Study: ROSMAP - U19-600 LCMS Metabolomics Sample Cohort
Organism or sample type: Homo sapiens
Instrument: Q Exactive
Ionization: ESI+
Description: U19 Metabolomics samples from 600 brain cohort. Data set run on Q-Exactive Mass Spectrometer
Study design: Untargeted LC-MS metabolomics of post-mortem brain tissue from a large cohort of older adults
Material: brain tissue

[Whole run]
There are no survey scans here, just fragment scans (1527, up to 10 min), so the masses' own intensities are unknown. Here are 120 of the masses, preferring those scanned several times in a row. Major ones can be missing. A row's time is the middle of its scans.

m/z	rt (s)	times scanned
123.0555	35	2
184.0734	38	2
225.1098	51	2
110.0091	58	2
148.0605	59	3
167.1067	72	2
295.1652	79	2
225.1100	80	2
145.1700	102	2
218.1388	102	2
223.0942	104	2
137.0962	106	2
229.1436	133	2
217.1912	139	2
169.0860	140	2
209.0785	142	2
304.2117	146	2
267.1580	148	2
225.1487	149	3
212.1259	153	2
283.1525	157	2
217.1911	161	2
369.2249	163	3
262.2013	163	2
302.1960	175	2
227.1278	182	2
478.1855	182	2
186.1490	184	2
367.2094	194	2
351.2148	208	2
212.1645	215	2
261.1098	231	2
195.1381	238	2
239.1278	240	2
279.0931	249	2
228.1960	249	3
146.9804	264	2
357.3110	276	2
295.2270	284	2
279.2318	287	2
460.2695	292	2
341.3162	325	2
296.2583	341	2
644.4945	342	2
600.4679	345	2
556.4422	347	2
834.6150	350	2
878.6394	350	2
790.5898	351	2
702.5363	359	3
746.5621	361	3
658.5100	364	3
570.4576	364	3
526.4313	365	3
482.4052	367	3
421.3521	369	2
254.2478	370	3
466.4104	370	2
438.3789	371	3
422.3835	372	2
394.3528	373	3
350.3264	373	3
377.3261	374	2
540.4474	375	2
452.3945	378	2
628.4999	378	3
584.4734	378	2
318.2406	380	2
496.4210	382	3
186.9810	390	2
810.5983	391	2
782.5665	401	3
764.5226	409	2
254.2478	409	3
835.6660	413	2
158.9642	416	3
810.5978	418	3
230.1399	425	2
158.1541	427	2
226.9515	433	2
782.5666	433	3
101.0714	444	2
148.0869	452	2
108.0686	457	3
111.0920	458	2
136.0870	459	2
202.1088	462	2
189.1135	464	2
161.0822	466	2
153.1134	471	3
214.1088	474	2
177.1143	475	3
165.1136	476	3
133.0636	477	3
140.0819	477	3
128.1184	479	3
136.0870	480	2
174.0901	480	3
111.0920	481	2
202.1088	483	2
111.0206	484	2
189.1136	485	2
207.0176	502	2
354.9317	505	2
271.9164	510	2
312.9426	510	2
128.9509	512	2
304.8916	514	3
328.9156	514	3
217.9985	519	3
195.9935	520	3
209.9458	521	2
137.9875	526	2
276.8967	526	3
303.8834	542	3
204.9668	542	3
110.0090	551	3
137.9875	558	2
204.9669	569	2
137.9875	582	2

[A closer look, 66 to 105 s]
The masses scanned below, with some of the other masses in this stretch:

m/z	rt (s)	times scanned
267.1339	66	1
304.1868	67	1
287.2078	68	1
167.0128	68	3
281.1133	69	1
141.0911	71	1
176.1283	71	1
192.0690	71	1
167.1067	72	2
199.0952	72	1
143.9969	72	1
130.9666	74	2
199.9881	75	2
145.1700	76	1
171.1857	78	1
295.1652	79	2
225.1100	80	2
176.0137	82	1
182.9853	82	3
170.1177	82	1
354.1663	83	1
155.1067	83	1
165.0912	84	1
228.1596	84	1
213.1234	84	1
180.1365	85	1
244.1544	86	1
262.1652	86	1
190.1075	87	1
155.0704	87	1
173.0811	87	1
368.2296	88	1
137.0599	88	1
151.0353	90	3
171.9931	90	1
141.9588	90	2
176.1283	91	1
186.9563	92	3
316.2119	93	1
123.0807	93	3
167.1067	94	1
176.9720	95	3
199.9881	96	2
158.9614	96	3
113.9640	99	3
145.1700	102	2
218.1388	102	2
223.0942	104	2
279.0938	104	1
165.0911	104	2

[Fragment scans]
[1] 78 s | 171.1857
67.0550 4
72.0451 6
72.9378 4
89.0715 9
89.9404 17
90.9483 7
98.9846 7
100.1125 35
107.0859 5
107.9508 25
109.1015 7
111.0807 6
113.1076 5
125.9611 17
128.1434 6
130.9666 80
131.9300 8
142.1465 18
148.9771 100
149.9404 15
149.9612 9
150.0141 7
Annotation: Best ion formula, uncertain: C10H23N2+. A better scan would help confirm this. Some main peaks are unassigned, so the spectrum may be mixed.

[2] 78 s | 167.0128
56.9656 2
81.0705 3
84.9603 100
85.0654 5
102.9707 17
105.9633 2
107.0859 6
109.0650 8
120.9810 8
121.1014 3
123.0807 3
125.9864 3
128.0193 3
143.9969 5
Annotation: Reads as inorganic or metal-containing ion.

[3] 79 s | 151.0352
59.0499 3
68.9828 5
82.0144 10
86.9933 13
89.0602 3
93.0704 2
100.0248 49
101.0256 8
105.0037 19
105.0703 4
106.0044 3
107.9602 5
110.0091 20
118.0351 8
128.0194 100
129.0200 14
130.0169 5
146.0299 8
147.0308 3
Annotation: Likely magnesium adduct ion: MgC5H7N2O2+.

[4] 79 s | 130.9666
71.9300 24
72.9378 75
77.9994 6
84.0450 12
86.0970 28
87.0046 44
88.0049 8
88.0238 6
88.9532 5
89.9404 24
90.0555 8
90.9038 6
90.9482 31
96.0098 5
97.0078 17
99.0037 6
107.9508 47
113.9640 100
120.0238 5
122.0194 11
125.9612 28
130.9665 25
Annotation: Likely iron adduct ion: FeC2H5NO2+.

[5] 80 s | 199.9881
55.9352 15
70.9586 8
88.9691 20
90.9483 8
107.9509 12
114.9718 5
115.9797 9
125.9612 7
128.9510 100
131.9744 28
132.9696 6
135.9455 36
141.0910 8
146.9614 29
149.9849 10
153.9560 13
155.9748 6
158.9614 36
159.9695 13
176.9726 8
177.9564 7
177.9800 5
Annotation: Reads as inorganic or metal-containing ion.

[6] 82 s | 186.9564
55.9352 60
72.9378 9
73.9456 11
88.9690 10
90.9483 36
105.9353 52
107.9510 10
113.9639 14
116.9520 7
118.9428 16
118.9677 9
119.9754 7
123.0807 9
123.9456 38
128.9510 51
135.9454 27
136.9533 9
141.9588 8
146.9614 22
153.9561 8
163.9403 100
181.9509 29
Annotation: Reads as inorganic or metal-containing ion.

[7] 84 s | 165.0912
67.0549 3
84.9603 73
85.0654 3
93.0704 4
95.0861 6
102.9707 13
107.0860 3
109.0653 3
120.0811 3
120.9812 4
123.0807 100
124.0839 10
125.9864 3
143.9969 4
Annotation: Ion C10H13O2+, likely [M+H]+ of C10H12O2; structure open.
Fragment ions:
95.0861 = C7H11+ (loss of C3H2O2)
123.0807 = C8H11O+ (loss of C2H2O)

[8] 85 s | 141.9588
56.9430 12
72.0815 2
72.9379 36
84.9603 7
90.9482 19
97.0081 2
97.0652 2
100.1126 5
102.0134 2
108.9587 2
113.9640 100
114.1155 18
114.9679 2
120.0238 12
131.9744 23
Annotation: Reads as inorganic or metal-containing ion.

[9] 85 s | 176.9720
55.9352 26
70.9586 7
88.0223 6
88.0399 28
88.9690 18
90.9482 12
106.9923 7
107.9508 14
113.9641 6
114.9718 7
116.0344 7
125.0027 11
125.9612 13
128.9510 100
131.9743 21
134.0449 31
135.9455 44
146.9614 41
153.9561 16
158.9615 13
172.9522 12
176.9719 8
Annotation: Reads as inorganic or metal-containing ion.

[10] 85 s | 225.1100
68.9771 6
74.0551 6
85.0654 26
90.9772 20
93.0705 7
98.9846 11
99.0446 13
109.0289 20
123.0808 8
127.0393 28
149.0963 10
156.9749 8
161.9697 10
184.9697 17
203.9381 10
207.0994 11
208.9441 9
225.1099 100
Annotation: Ion C10H18NaO4+, likely [M+Na]+ of C10H18O4; structure open. A better scan would help confirm this.
Fragment ions:
85.0654 = C5H9O+ (loss of C5H9NaO3)
93.0705 = C7H9+
99.0446 = C5H7O2+ (loss of C5H11NaO2)
109.0289 = C6H5O2+
123.0808 = C8H11O+
127.0393 = C6H7O3+
149.0963 = C10H13O+
207.0994 = C10H16NaO3+ (loss of H2O)
225.1099 = precursor

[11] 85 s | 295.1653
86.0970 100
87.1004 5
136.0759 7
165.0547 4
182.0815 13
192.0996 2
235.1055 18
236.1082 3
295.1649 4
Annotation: Tentatively H-Leu-Tyr-OH, CC(C)CC(N)C(=O)NC(Cc1ccc(O)cc1)C(=O)O or a related isomer (C15H22N2O4, [M+H]+). Class: Carboxylic acids and derivatives.
Fragment ions:
86.0970 = C5H12N+
136.0759 = C8H10NO+ (loss of C7H13NO3)
165.0547 = C9H9O3+ (loss of C6H14N2O)
182.0815 = C9H12NO3+ (loss of C6H11NO)
295.1649 = precursor

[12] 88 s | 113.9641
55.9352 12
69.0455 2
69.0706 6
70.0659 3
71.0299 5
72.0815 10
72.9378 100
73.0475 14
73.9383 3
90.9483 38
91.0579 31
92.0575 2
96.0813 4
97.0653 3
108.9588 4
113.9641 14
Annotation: Likely iron adduct ion: FeC2H4NO+.

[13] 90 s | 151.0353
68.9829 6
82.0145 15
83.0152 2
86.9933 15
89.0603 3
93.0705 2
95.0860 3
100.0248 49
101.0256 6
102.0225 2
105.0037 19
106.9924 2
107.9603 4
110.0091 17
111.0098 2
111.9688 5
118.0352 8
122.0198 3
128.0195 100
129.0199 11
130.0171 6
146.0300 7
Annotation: Likely magnesium adduct ion: MgC5H7N2O2+.

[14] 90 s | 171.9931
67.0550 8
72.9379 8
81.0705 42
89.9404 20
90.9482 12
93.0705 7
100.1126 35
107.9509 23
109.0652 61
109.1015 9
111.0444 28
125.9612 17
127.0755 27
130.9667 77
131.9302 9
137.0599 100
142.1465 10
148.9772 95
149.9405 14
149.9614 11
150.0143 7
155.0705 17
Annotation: Likely iron adduct ion: FeC4H8N2O2+.

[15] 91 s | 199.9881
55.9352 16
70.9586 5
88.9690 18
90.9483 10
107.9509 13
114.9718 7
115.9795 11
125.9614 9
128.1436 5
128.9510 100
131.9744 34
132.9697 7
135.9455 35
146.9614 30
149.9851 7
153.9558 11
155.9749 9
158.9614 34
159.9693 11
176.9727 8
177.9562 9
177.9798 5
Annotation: Reads as inorganic or metal-containing ion.

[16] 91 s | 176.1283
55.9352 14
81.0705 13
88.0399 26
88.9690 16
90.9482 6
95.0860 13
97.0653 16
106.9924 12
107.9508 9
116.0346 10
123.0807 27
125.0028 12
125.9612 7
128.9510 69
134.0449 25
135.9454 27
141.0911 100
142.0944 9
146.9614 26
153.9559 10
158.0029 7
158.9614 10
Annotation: Composition C8H18NO3+; not identified further. Some main peaks are unassigned, so the spectrum may be mixed.

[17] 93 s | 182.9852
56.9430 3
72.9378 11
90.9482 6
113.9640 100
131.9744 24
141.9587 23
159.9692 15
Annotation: Reads as inorganic or metal-containing ion.

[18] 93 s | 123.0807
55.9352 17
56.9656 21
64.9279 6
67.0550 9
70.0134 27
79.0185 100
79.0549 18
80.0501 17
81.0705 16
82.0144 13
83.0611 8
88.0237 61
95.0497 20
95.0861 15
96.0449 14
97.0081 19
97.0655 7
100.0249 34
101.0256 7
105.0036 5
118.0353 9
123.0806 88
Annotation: Ion C8H11O+, likely [M+H]+ of C8H10O; structure open.

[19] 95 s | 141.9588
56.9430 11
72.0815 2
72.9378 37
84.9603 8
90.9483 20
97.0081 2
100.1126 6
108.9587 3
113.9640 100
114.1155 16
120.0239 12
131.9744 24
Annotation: Reads as inorganic or metal-containing ion.

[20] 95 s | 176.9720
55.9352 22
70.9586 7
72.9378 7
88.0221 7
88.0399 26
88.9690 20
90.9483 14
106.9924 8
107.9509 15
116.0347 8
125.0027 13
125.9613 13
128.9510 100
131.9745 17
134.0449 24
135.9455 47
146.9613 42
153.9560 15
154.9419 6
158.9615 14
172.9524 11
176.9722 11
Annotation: Reads as inorganic or metal-containing ion.

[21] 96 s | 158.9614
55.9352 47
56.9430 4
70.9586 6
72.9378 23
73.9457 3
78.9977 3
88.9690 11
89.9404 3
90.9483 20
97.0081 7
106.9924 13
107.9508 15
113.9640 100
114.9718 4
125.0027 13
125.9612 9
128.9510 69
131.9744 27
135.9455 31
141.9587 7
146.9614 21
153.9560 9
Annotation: Reads as salt cluster ion.

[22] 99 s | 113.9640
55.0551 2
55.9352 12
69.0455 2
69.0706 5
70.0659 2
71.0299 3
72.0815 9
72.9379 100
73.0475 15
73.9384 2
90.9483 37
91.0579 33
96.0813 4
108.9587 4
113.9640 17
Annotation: Likely iron adduct ion: FeC2H4NO+.

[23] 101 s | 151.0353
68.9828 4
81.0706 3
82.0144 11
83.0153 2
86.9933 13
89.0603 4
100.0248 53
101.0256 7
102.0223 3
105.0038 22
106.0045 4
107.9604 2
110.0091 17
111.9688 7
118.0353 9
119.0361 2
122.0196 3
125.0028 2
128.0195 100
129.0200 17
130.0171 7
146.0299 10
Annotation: Likely magnesium adduct ion: MgC5H7N2O2+.

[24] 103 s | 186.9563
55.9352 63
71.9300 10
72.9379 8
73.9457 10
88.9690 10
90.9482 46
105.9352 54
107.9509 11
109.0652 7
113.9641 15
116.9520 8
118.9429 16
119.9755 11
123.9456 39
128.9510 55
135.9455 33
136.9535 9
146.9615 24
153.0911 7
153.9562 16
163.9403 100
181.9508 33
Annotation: Reads as inorganic or metal-containing ion.

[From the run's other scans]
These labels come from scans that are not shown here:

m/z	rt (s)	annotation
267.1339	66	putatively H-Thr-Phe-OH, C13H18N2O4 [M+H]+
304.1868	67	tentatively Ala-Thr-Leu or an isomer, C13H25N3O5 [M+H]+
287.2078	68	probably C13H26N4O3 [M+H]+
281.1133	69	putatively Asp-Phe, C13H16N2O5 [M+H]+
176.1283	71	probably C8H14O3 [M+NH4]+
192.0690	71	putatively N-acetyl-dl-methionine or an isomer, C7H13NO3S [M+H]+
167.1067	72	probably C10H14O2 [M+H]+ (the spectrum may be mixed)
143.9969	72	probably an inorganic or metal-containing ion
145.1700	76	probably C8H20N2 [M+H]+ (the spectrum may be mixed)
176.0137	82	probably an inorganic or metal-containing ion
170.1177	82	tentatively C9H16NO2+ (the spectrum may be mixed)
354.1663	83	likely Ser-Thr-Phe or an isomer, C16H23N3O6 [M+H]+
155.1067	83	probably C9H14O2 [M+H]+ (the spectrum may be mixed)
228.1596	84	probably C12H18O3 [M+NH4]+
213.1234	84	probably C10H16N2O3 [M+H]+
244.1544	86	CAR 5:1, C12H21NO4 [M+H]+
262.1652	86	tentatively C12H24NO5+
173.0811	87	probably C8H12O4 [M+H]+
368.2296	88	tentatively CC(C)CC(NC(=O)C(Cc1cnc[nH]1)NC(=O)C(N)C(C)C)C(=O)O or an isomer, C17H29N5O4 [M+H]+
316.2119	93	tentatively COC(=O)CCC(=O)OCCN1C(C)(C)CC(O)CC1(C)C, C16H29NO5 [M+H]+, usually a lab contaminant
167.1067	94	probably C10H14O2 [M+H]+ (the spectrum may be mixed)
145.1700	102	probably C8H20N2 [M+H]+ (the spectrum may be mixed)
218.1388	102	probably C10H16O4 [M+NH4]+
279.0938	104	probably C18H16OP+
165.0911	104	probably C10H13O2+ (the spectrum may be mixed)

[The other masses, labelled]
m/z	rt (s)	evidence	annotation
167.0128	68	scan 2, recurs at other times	probably an inorganic or metal-containing ion (perhaps background, or a peak's tail)
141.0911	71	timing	probably [M+H-H2O]+ of the molecule that gives 176.1283 (C8H14O3)
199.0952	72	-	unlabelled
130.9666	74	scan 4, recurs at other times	probably an iron adduct ion (perhaps background, or a peak's tail)
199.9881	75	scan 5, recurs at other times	probably an inorganic or metal-containing ion (perhaps background, or a peak's tail)
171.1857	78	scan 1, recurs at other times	tentatively C10H23N2+ (the spectrum may be mixed) (perhaps background, or a peak's tail)
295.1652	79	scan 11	tentatively H-Leu-Tyr-OH or an isomer, C15H22N2O4 [M+H]+
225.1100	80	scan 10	probably C10H18O4 [M+Na]+
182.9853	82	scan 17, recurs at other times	probably an inorganic or metal-containing ion (perhaps background, or a peak's tail)
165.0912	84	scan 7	probably C10H12O2 [M+H]+
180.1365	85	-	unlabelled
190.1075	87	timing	probably [M+NH4]+ of the molecule that gives 173.0811 (C8H12O4)
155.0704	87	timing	probably [M+H-H2O]+ of the molecule that gives 173.0811 (C8H12O4)
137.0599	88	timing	probably [M+H-2H2O]+ of the molecule that gives 173.0811 (C8H12O4)
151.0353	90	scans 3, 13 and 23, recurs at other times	probably a magnesium adduct ion (perhaps background, or a peak's tail)
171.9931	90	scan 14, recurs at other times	probably an iron adduct ion (perhaps background, or a peak's tail)
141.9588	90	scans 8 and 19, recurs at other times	probably an inorganic or metal-containing ion (perhaps background, or a peak's tail)
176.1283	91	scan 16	probably C8H18NO3+ (the spectrum may be mixed)
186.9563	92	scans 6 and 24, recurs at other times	probably an inorganic or metal-containing ion (perhaps background, or a peak's tail)
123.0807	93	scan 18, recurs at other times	probably C8H10O [M+H]+ (perhaps background, or a peak's tail)
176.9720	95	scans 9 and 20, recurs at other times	probably an inorganic or metal-containing ion (perhaps background, or a peak's tail)
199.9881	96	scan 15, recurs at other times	probably an inorganic or metal-containing ion (perhaps background, or a peak's tail)
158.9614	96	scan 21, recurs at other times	probably a salt cluster ion (perhaps background, or a peak's tail)
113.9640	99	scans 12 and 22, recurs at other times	probably an iron adduct ion (perhaps background, or a peak's tail)
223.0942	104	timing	probably [M+Na]+ of the molecule that gives 218.1388 (C10H16O4)

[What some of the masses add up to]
- At 71 s, 2 masses probably come from one molecule, C8H14O3: 176.1283 [M+NH4]+ and 141.0911 [M+H-H2O]+.
- At 87 s, 4 masses probably come from one molecule, C8H12O4: 173.0811 [M+H]+, 190.1075 [M+NH4]+, 155.0704 [M+H-H2O]+ and 137.0599 [M+H-2H2O]+.
- At 102 s, 2 masses probably come from one molecule, C10H16O4: 218.1388 [M+NH4]+ and 223.0942 [M+Na]+.